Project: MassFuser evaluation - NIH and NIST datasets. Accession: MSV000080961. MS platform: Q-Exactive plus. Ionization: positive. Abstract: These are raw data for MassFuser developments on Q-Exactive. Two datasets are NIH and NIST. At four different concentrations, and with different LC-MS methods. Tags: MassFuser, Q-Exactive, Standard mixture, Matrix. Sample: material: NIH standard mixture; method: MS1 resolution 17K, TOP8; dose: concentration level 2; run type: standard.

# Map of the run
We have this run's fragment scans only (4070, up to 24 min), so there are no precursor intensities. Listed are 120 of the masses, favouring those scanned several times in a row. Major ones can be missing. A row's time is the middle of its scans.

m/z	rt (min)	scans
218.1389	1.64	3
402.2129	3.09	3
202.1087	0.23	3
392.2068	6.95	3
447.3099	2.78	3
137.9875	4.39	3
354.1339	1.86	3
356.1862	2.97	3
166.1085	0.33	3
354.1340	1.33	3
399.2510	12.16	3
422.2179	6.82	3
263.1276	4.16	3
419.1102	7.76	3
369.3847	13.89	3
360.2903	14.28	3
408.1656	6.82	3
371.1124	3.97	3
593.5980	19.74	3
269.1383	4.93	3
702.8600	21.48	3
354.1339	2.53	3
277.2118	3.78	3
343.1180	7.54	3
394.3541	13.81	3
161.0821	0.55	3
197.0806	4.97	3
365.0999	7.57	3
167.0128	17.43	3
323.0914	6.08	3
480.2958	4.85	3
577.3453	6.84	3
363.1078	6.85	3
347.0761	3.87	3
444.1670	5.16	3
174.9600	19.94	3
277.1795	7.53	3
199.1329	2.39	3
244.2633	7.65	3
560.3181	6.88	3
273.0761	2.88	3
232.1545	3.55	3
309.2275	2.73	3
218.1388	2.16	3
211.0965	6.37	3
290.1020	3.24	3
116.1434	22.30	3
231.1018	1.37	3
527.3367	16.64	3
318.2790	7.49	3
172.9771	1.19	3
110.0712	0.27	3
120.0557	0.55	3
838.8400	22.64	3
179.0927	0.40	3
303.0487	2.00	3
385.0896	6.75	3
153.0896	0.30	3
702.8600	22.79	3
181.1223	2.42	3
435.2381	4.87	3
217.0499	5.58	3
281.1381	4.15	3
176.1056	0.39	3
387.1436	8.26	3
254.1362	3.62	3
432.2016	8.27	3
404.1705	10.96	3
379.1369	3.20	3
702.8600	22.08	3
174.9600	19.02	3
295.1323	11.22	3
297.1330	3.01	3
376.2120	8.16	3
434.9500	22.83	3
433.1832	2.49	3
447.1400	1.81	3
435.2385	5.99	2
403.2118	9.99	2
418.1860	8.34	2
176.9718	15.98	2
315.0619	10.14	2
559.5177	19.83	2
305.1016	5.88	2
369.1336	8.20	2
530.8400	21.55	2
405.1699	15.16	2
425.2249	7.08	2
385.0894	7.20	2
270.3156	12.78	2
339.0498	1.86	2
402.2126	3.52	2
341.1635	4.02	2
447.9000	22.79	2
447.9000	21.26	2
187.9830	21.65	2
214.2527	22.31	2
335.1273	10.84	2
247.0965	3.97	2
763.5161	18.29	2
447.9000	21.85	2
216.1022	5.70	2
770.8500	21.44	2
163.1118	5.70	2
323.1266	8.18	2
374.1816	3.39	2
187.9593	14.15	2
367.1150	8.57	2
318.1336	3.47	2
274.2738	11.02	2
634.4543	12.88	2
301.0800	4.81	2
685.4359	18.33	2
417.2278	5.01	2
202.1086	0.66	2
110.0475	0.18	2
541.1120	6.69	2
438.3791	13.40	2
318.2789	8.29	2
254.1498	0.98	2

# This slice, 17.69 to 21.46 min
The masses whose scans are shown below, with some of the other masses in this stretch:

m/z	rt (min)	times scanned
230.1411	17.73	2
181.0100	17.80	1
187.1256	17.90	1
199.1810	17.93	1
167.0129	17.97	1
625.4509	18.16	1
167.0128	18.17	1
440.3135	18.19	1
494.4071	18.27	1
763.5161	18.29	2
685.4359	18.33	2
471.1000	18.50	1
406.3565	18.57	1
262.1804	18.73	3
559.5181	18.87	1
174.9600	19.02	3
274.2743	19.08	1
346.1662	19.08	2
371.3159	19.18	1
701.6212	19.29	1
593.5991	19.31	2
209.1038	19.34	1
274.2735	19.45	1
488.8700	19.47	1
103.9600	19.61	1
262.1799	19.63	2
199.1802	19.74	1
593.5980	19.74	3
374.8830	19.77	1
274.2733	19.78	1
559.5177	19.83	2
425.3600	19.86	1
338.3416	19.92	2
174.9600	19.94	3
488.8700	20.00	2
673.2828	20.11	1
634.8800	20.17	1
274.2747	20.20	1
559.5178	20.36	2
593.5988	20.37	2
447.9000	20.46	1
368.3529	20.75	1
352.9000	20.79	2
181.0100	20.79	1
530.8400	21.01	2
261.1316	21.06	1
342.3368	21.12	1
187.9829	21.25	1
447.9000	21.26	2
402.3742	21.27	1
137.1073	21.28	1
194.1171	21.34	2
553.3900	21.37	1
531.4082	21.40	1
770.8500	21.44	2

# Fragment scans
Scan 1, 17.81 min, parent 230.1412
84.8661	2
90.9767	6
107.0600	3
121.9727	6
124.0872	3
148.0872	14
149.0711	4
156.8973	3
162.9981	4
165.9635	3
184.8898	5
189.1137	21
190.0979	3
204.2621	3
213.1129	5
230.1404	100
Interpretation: The ion is C12H16N5+.
Peak formulas, by exact mass: 230.1404 precursor | 213.1129 C12H13N4+ (loss of NH3) | 189.1137 C10H13N4+ (loss of C2H3N) | 148.0872 C8H10N3+ (loss of C4H6N2) | 124.0872 C6H10N3+ | 107.0600 C6H7N2+

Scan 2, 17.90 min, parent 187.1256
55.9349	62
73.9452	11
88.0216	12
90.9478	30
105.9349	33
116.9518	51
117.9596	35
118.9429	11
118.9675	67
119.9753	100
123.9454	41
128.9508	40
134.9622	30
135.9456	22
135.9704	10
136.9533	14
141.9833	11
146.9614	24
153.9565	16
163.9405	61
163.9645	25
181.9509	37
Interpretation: Likely inorganic or metal-containing ion.

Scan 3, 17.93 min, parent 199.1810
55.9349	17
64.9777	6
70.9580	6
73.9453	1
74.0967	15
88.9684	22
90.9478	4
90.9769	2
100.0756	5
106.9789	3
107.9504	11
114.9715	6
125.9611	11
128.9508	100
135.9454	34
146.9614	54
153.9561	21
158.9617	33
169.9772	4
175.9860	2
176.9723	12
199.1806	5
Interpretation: Likely inorganic or metal-containing ion.

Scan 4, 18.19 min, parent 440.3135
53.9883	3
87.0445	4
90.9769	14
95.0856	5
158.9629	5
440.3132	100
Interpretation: Low-mass fragments fit 95.0856 C7H11+, 87.0445 C4H7O2+. Formula: undetermined. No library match.

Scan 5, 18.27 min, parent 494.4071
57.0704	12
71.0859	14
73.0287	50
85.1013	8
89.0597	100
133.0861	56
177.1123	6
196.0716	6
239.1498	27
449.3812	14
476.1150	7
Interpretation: C26H56NO7+; most likely C26H52O7 as [M+NH4]+. No structure assigned. Likely class: Carboxylic acids and derivatives.
Peak formulas, by exact mass: 239.1498 C10H23O6+ | 85.1013 C6H13+ | 73.0287 C3H5O2+ | 71.0859 C5H11+ | 57.0704 C4H9+
Possible structures for C26H52O7 [M+NH4]+ (probability): 0.09 CCCCCCCCCCCCCCCOCCOCCOCCOCCOCCOC=O (in silico) | 0.05 CCCCCCCCCCCCCCCC(=O)OCCOCCOCCOCCOCCO | 0.86 not listed

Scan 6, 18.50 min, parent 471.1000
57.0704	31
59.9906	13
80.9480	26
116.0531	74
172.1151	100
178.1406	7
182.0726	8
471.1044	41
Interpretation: Probably not a sample metabolite as such: aluminium adduct ion, AlC17H25O12Na+.

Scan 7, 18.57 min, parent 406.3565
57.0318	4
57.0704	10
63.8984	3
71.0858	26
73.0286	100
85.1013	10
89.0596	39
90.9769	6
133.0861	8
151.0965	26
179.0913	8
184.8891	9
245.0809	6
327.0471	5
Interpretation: Low-mass fragments fit 133.0861 C6H13O3+, 89.0596 C4H9O2+, 85.1013 C6H13+, 73.0286 C3H5O2+, 71.0858 C5H11+, 57.0704 C4H9+. Formula: undetermined. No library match.

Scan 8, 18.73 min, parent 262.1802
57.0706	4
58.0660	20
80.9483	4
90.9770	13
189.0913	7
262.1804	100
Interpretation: The ion is C16H24NO2+.
Peak formulas, by exact mass: 262.1804 precursor | 189.0913 C12H13O2+ (loss of C4H11N) | 58.0660 C3H8N+ | 57.0706 C4H9+

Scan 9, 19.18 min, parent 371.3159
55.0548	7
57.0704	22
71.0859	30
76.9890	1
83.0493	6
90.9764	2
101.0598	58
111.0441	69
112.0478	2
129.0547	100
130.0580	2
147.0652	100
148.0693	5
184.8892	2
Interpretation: C22H42O4, seen as [M+H]+. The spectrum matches Di(2-ethylhexyl) adipate, C(=O)(CCCCC(=O)OCC(CC)CCCC)OCC(CC)CCCC (MSI level 2). Stereochemistry is not determined. Compound class: Fatty Acyls.
Peak formulas, by exact mass: 147.0652 C6H11O4+ | 129.0547 C6H9O3+ | 111.0441 C6H7O2+ | 101.0598 C5H9O2+ | 83.0493 C5H7O+ | 71.0859 C5H11+ | 57.0704 C4H9+ from *CCCC | 55.0548 C4H7+

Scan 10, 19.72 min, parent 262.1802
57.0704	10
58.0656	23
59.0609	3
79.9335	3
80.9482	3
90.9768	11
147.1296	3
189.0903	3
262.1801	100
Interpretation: The ion is C16H24NO2+.
Peak formulas, by exact mass: 262.1801 precursor | 189.0903 C12H13O2+ (loss of C4H11N) | 58.0656 C3H8N+ | 57.0704 C4H9+

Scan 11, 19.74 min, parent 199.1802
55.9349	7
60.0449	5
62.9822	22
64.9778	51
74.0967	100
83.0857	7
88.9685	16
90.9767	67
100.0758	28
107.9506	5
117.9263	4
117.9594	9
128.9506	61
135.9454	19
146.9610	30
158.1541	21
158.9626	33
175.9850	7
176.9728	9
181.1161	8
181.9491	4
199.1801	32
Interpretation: Ion formula probably C11H23N2O+. This scan alone may not settle the call. Some main peaks are unassigned, so the spectrum may be mixed.

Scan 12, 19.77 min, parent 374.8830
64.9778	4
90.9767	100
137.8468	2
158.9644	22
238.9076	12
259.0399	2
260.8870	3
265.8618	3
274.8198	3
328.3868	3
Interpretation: Likely inorganic or metal-containing ion.

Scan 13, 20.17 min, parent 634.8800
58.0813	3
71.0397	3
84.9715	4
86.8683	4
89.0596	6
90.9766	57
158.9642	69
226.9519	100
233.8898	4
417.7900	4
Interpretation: Likely salt cluster ion.

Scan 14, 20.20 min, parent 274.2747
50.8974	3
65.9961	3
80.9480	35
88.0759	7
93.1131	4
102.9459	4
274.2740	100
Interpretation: Ion formula probably C16H36NO2+.

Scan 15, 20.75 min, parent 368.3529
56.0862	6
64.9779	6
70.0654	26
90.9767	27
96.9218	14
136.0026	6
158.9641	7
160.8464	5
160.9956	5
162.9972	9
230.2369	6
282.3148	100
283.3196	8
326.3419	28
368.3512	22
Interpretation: The ion is C23H46NO2+.
Peak formulas, by exact mass: 368.3512 precursor | 326.3419 C21H44NO+ (loss of C2H2O) | 282.3148 C19H40N+ (loss of C4H6O2) | 70.0654 C4H8N+

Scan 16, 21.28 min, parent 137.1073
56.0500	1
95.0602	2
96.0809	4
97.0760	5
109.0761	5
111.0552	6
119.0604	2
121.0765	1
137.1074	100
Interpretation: The ion is C8H13N2+.
Peak formulas, by exact mass: 137.1074 precursor | 121.0765 C7H9N2+ (loss of CH4) | 109.0761 C6H9N2+ (loss of C2H4) | 97.0760 C5H9N2+ (loss of C3H4) | 96.0809 C6H10N+ (loss of C2H3N) | 95.0602 C5H7N2+ (loss of C3H6) | 56.0500 C3H6N+ (loss of C5H7N)

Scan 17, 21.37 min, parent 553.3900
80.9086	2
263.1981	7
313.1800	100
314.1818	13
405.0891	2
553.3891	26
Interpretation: C30H58NaO5S+; most likely C30H58O5S as [M+Na]+. No structure assigned.
Peak formulas, by exact mass: 553.3891 precursor | 313.1800 C15H30NaO3S+ | 263.1981 C15H28NaO2+
Possible structures for C30H58O5S [M+Na]+ (probability): 0.37 Didodecyl 3,3'-sulphinylbispropionate, CCCCCCCCCCCCOC(=O)CC[S+]([O-])CCC(=O)OCCCCCCCCCCCC | 0.63 not listed

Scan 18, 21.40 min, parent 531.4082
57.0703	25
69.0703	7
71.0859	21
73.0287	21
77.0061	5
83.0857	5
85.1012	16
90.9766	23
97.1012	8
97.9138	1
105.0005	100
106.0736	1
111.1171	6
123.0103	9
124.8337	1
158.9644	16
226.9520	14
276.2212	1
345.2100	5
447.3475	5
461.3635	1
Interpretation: Elutes with scan 17, and together they fit one molecule, C30H58O5S, as [M+Na]+ there and [M+H]+ here. [M+H]+ of C30H58O5S; probably CCCCCCCCCCCCOC(=O)CCSCCC(=O)OCCCCCCC(O)CCCCC or a near isomer. Likely class: Carboxylic acids and derivatives.
Peak formulas, by exact mass: 345.2100 C18H33O4S+ | 123.0103 C3H7O3S+ | 111.1171 C8H15+ | 105.0005 C3H5O2S+ | 97.1012 C7H13+ | 85.1012 C6H13+ | 83.0857 C6H11+ | 77.0061 C2H5OS+ | 73.0287 C3H5O2+ | 71.0859 C5H11+ | 69.0703 C5H9+ | 57.0703 C4H9+

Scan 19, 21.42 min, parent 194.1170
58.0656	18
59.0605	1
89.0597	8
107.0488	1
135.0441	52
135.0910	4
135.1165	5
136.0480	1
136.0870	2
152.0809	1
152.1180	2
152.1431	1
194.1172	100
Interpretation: The ion is C11H16NO2+.
Peak formulas, by exact mass: 194.1172 precursor | 135.1165 C10H15+ (loss of CHNO2) | 135.0441 C8H7O2+ (loss of C3H9N) | 58.0656 C3H8N+
Possible structures for C11H16NO2 [M]+ (probability): 0.41 (4-carboxyphenyl)methyl-trimethylazanium, C[N+](C)(C)Cc1ccc(C(=O)O)cc1 | 0.59 not listed

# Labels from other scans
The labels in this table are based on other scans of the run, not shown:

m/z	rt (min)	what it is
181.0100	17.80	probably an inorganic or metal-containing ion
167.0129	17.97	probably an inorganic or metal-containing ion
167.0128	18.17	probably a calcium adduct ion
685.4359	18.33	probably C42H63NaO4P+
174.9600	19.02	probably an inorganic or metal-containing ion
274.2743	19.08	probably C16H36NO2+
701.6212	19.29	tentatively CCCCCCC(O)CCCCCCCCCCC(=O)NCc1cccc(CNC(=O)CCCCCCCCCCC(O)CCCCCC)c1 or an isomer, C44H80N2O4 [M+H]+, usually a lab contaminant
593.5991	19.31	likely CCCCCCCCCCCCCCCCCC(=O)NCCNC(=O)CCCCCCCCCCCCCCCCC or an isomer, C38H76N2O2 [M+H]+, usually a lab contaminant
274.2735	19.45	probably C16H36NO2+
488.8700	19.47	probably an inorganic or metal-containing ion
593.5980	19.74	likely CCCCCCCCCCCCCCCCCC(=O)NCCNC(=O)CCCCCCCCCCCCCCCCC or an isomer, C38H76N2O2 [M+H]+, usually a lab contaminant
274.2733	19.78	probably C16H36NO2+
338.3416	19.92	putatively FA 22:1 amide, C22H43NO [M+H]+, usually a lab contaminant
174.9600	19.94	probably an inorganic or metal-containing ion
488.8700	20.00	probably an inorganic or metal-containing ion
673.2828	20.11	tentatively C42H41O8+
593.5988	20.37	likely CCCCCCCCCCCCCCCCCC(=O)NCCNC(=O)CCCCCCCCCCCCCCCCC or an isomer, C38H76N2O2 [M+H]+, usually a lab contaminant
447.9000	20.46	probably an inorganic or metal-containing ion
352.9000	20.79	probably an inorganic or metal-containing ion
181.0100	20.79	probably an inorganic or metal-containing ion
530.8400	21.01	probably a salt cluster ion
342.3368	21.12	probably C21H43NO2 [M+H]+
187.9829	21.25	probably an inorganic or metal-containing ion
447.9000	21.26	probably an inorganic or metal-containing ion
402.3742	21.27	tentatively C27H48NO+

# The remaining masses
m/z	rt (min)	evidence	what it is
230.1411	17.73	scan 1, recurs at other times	C12H16N5+ (perhaps background, or a peak's tail)
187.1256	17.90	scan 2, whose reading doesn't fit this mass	unknown
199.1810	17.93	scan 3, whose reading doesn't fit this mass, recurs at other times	unknown (perhaps background, or a peak's tail)
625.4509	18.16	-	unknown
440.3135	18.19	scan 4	unknown
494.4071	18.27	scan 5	probably C26H52O7 [M+NH4]+
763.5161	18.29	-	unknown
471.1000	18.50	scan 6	probably an aluminium adduct ion
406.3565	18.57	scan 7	unknown
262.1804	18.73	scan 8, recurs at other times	C16H24NO2+ (perhaps background, or a peak's tail)
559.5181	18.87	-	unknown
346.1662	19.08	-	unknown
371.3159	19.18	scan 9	putatively Di(2-ethylhexyl) adipate, C22H42O4 [M+H]+, usually a lab contaminant
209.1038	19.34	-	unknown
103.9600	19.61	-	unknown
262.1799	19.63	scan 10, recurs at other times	C16H24NO2+ (perhaps background, or a peak's tail)
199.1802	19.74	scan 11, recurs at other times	tentatively C11H23N2O+ (the spectrum may be mixed) (perhaps background, or a peak's tail)
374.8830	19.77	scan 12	probably an inorganic or metal-containing ion
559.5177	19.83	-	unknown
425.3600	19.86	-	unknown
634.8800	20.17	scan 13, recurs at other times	probably a salt cluster ion (perhaps background, or a peak's tail)
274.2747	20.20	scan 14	tentatively C16H36NO2+
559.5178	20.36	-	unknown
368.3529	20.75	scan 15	C23H46NO2+
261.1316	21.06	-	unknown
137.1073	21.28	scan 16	C8H13N2+
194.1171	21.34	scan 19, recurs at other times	C11H16NO2+ (perhaps background, or a peak's tail)
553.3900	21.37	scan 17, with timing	probably [M+Na]+ of the molecule that gives 531.4082 (likely CCCCCCCCCCCCOC(=O)CCSCCC(=O)OCCCCCCC(O)CCCCC or an isomer), usually a lab contaminant
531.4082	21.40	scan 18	likely CCCCCCCCCCCCOC(=O)CCSCCC(=O)OCCCCCCC(O)CCCCC or an isomer, C30H58O5S [M+H]+, usually a lab contaminant
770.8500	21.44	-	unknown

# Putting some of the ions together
- At 21.40 min, 2 masses probably come from one molecule, likely CCCCCCCCCCCCOC(=O)CCSCCC(=O)OCCCCCCC(O)CCCCC or an isomer (C30H58O5S), usually a lab contaminant: 531.4082 [M+H]+ and 553.3900 [M+Na]+.